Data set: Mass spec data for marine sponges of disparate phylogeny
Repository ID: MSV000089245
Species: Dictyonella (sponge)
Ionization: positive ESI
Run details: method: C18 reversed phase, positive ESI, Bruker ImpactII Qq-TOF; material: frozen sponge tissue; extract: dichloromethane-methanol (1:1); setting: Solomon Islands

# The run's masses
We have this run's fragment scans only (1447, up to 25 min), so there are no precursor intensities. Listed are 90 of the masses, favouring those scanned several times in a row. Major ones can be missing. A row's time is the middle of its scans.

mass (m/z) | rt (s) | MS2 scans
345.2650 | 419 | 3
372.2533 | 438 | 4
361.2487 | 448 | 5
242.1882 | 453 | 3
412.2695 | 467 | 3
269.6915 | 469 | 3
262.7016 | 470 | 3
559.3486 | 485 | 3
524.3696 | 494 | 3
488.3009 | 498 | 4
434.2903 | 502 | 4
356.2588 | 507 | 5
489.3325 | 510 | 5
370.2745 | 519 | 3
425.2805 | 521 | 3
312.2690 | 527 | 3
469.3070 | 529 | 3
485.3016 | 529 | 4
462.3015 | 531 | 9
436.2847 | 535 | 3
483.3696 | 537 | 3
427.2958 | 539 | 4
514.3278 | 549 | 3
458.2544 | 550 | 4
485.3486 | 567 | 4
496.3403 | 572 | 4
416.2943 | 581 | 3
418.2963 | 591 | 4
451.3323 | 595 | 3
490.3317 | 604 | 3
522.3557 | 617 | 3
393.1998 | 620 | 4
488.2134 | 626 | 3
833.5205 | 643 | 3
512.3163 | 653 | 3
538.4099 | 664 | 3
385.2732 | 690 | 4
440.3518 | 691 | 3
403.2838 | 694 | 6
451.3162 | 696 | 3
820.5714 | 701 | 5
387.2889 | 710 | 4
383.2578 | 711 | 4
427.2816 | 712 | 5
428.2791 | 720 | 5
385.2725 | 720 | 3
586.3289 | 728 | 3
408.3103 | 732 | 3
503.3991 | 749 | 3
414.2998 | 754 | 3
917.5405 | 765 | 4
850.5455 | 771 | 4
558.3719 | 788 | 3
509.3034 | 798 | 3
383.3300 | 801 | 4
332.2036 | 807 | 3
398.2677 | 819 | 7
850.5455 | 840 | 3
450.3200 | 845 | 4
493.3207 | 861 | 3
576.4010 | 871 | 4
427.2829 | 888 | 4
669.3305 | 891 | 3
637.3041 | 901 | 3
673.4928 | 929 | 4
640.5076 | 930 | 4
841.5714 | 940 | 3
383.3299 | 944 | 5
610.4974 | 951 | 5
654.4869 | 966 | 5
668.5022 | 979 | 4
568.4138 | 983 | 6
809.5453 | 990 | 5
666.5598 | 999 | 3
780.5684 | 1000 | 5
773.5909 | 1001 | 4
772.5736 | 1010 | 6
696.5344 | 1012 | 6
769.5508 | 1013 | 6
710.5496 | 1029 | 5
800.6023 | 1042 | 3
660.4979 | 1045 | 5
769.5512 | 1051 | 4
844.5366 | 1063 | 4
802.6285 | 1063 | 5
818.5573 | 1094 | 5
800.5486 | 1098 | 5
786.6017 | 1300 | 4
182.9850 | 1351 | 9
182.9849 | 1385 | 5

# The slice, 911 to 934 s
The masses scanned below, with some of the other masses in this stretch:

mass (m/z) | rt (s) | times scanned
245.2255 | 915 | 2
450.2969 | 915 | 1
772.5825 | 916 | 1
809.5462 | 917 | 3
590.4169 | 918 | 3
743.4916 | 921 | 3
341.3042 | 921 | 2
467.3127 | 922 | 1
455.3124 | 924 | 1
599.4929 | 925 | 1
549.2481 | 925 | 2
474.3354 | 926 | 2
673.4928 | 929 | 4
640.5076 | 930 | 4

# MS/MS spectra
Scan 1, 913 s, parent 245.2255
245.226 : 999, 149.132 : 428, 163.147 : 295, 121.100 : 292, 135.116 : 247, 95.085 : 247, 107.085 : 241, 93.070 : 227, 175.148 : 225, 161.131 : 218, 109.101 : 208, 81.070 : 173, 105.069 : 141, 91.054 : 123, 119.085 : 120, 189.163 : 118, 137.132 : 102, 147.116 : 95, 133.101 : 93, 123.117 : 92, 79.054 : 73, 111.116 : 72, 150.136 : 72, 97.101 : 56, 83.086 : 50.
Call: Composition C18H29+; not identified further.
Fragment ions: 245.226 = C18H29+ precursor | 189.163 = C14H21+ (C4H8 lost) | 175.148 = C13H19+ (C5H10 lost) | 163.147 = C12H19+ (C6H10 lost) | 161.131 = C12H17+ (C6H12 lost) | 149.132 = C11H17+ (C7H12 lost) | 147.116 = C11H15+ (C7H14 lost) | 135.116 = C10H15+ | 133.101 = C10H13+ | 123.117 = C9H15+ | 121.100 = C9H13+ | 119.085 = C9H11+ | 111.116 = C8H15+ | 109.101 = C8H13+ | 107.085 = C8H11+ | 105.069 = C8H9+ | 97.101 = C7H13+ | 95.085 = C7H11+ | 93.070 = C7H9+ | 91.054 = C7H7+ | 83.086 = C6H11+ | 81.070 = C6H9+ | 79.054 = C6H7+

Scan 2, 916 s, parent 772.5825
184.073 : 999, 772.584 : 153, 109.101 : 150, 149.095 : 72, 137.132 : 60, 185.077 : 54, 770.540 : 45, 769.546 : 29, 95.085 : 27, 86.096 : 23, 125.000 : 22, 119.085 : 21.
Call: Composition C43H83NO8P+; not identified further. Class: Glycerophospholipids.
Fragment ions: 772.584 = C43H83NO8P+ precursor | 184.073 = C5H15NO4P+ | 149.095 = C10H13O+ | 109.101 = C8H13+

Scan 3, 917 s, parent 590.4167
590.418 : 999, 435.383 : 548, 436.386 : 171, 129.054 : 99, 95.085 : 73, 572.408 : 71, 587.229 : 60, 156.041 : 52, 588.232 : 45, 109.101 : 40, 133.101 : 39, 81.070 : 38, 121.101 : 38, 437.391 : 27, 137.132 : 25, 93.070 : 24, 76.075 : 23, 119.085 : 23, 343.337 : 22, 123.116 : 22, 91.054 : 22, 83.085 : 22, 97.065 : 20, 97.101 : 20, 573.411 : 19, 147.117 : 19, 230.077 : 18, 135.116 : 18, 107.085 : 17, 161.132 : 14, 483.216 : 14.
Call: A weak lead: LPE 26:2, C31H60NO7P, [M+H]+.
Fragment ions: 590.418 = C31H61NO7P+ precursor | 572.408 = C31H59NO6P+ (H2O lost) | 435.383 = C28H51O3+ | 343.337 = C25H43+ | 156.041 = C3H11NO4P+ | 133.101 = C10H13+ | 129.054 = C6H9O3+ | 123.116 = C9H15+ | 121.101 = C9H13+ | 119.085 = C9H11+ | 109.101 = C8H13+ | 95.085 = C7H11+ | 93.070 = C7H9+ | 81.070 = C6H9+ | 76.075 = C3H10NO+

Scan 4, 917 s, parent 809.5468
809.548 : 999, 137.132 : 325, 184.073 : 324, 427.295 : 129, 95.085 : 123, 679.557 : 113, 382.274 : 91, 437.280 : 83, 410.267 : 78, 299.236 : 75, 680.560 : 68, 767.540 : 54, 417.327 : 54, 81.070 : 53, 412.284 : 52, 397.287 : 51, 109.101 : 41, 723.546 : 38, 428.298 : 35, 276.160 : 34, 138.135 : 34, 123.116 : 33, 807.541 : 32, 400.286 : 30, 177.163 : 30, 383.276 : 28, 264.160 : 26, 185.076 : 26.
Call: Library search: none. No confident formula. Neutral losses: C2H2O to 767.540, C3H2O3 to 723.546. Low-mass fragments fit 123.116 C9H15+, 109.101 C8H13+, 95.085 C7H11+, 81.070 C6H9+.

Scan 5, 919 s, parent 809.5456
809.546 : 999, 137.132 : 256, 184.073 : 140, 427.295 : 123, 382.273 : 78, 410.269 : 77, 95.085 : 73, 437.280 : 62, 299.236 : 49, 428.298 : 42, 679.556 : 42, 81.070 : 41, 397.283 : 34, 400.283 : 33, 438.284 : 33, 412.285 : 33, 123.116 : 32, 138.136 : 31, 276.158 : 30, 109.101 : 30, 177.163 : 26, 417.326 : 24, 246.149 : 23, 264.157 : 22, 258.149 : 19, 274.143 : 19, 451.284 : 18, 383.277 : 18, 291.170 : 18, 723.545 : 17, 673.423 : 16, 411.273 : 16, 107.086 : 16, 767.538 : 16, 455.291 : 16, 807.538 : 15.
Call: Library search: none. No confident formula. Low-mass fragments fit 109.101 C8H13+, 107.086 C8H11+, 95.085 C7H11+, 81.070 C6H9+.

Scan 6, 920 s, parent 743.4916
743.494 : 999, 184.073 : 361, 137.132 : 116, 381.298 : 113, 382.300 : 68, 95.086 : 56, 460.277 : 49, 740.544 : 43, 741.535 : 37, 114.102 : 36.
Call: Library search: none. No confident formula. Low-mass fragments fit 114.102 C5H12N3+, 95.086 C7H11+.

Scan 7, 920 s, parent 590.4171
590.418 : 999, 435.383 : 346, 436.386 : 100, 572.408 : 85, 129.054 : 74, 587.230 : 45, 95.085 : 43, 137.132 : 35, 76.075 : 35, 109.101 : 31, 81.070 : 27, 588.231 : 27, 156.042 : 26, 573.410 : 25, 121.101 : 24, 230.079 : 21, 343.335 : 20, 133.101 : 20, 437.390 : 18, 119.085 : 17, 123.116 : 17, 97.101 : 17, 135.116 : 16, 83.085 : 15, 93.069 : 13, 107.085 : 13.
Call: A weak lead: LPE 26:2, C31H60NO7P, [M+H]+.
Fragment ions: 590.418 = C31H61NO7P+ precursor | 572.408 = C31H59NO6P+ (H2O lost) | 435.383 = C28H51O3+ | 343.335 = C25H43+ | 230.079 = C6H17NO6P+ | 156.042 = C3H11NO4P+ | 135.116 = C10H15+ | 133.101 = C10H13+ | 129.054 = C6H9O3+ | 123.116 = C9H15+ | 121.101 = C9H13+ | 119.085 = C9H11+ | 109.101 = C8H13+ | 97.101 = C7H13+ | 95.085 = C7H11+ | 83.085 = C6H11+ | 81.070 = C6H9+ | 76.075 = C3H10NO+

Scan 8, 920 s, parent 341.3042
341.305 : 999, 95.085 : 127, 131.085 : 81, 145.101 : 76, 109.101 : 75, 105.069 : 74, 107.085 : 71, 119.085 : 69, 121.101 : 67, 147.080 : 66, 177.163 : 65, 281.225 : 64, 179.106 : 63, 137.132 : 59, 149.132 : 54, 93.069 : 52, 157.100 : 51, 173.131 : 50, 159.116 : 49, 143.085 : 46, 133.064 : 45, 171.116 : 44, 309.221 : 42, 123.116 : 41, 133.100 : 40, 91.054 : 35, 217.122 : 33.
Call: Ion formula probably C21H41O3+.
Ranked candidates for C21H40O3 [M+H]+: 8% CCCCCCCC1C(O)CC(O)C1CCC(O)CC1CCCC1 | 3% CCCCCCCC1C(O)CC(O)C1CCC(O)C1CCCCC1 | 3% CCCCCCCC1C(O)CC(O)C1CCC(O)CC1CC1CC | 86% not listed
Fragment ions: 341.305 = C21H41O3+ precursor | 177.163 = C13H21+ | 173.131 = C13H17+ | 159.116 = C12H15+ | 149.132 = C11H17+ | 145.101 = C11H13+ | 133.100 = C10H13+ | 131.085 = C10H11+ | 123.116 = C9H15+ | 121.101 = C9H13+ | 119.085 = C9H11+ | 109.101 = C8H13+ | 107.085 = C8H11+ | 105.069 = C8H9+ | 95.085 = C7H11+ | 93.069 = C7H9+ | 91.054 = C7H7+

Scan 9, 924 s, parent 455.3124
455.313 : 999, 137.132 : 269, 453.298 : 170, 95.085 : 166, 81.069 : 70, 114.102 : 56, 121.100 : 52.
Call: Ion formula probably C27H44NaO4+.
Fragment ions: 455.313 = C27H44NaO4+ precursor | 121.100 = C9H13+ | 95.085 = C7H11+ | 81.069 = C6H9+

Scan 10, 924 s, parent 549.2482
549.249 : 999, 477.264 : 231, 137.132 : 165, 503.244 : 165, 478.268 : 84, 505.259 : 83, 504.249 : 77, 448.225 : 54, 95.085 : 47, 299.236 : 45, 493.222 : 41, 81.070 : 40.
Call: Ion C33H33N4O4+, likely [M+H]+ of C33H32N4O4; structure open. Class: Tetrapyrroles and derivatives.
Ranked candidates for C33H32N4O4 [M+H]+: 35% C=Cc1c(C)c2cc3nc4c5c6nc(cc7[nH]c(cc1[nH]2)c(C)c7CC)C(C)=C6C(=O)OC5(O)C(=O)CCC4C3C | 4% C=CC1=C(C)c2cc3[nH]c(c4c5[nH]c(cc6nc(cc1n2)C(C)=C6CC)c(C)c5C(=O)OC4=O)C(CCC=O)C3C (in silico) | 61% not listed
Fragment ions: 549.249 = C33H33N4O4+ precursor | 505.259 = C32H33N4O2+ (CO2 lost) | 503.244 = C32H31N4O2+ (CH2O2 lost) | 493.222 = C30H29N4O3+ (C3H4O lost) | 477.264 = C31H33N4O+ (C2O3 lost) | 95.085 = C7H11+ | 81.070 = C6H9+

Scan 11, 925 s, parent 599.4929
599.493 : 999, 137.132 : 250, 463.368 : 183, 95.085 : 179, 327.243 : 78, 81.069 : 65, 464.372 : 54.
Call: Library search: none. Tentative formulas, best first: C41H63N2O+, score 0.11. Low-mass fragments fit 95.085 C7H11+, 81.069 C6H9+.

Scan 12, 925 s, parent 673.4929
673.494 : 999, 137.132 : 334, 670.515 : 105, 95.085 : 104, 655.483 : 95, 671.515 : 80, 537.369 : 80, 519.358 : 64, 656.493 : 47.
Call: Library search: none. No confident formula. Neutral losses: H2O to 655.483. Low-mass fragments fit 95.085 C7H11+.

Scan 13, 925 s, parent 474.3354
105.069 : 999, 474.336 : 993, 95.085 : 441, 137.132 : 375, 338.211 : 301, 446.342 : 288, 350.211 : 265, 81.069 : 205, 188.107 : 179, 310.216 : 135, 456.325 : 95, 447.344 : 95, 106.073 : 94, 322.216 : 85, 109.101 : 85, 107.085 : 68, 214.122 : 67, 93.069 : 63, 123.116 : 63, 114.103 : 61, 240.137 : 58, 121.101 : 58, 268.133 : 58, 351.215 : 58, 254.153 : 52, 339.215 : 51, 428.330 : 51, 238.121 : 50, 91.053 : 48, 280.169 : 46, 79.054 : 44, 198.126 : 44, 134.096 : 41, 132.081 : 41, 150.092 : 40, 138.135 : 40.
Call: Ion formula probably C32H44NO2+.
Fragment ions: 474.336 = C32H44NO2+ precursor | 456.325 = C32H42NO+ (H2O lost) | 446.342 = C31H44NO+ (CO lost) | 428.330 = C31H42N+ (CH2O2 lost) | 350.211 = C23H28NO2+ | 338.211 = C22H28NO2+ | 322.216 = C22H28NO+ | 310.216 = C21H28NO+ | 280.169 = C19H22NO+ | 268.133 = C17H18NO2+ | 254.153 = C17H20NO+ | 240.137 = C16H18NO+ | 238.121 = C16H16NO+ | 214.122 = C14H16NO+ | 198.126 = C14H16N+ | 188.107 = C12H14NO+ | 134.096 = C9H12N+ | 132.081 = C9H10N+ | 123.116 = C9H15+ | 121.101 = C9H13+ | 109.101 = C8H13+ | 107.085 = C8H11+ | 105.069 = C8H9+ | 95.085 = C7H11+ | 93.069 = C7H9+ | 91.053 = C7H7+ | 81.069 = C6H9+ | 79.054 = C6H7+

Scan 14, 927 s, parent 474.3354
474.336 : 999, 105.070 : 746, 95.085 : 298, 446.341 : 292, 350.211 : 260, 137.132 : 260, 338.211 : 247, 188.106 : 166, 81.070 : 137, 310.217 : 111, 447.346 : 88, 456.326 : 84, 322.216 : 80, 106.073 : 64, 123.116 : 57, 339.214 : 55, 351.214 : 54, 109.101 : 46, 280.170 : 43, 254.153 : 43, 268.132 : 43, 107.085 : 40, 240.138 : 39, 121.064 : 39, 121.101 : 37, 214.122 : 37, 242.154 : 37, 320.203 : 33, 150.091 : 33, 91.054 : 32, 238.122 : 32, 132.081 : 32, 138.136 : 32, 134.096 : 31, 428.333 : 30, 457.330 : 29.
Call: Ion formula probably C32H44NO2+.
Fragment ions: 474.336 = C32H44NO2+ precursor | 456.326 = C32H42NO+ (H2O lost) | 446.341 = C31H44NO+ (CO lost) | 428.333 = C31H42N+ (CH2O2 lost) | 350.211 = C23H28NO2+ | 338.211 = C22H28NO2+ | 322.216 = C22H28NO+ | 320.203 = C22H26NO+ | 310.217 = C21H28NO+ | 280.170 = C19H22NO+ | 268.132 = C17H18NO2+ | 254.153 = C17H20NO+ | 242.154 = C16H20NO+ | 240.138 = C16H18NO+ | 238.122 = C16H16NO+ | 214.122 = C14H16NO+ | 188.106 = C12H14NO+ | 150.091 = C9H12NO+ | 134.096 = C9H12N+ | 132.081 = C9H10N+ | 123.116 = C9H15+ | 121.101 = C9H13+ | 121.064 = C8H9O+ | 109.101 = C8H13+ | 107.085 = C8H11+ | 105.070 = C8H9+ | 95.085 = C7H11+ | 91.054 = C7H7+ | 81.070 = C6H9+

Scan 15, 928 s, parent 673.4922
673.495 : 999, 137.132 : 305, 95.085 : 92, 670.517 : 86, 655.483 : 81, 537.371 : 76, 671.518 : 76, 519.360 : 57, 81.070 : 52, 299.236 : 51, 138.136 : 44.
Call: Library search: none. Tentative formulas, best first: C43H65N2O4+, score 0.28. Neutral losses: H2O to 655.483. Low-mass fragments fit 95.085 C7H11+, 81.070 C6H9+.

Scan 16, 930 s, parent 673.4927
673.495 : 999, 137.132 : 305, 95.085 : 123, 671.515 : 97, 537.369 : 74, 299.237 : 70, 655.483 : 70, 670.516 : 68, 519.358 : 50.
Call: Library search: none. No confident formula. Neutral losses: H2O to 655.483. Low-mass fragments fit 95.085 C7H11+.

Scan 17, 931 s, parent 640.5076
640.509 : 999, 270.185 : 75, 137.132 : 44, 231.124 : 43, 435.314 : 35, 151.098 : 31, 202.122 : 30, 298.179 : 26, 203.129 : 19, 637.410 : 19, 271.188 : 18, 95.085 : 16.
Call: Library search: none. Tentative formulas, best first: C44H66NO2+, score 0.36. Low-mass fragments fit 95.085 C7H11+.

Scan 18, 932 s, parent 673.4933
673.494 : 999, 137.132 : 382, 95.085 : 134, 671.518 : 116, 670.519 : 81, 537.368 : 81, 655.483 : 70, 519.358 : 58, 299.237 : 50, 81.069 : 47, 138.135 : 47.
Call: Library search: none. No confident formula. Neutral losses: H2O to 655.483. Low-mass fragments fit 95.085 C7H11+.

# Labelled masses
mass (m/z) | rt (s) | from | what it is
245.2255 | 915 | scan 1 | C18H29+
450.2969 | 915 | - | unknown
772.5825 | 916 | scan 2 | C43H83NO8P+
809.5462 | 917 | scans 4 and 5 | unknown
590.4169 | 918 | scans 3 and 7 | tentatively LPE 26:2, C31H60NO7P [M+H]+
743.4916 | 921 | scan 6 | unknown
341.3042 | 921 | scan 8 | tentatively C21H41O3+
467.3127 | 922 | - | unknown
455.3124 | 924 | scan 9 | tentatively C27H44NaO4+
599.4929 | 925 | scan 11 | unknown
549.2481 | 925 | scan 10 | probably C33H32N4O4 [M+H]+
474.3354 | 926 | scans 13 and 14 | tentatively C32H44NO2+
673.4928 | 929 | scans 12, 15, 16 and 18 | unknown
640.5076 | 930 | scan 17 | unknown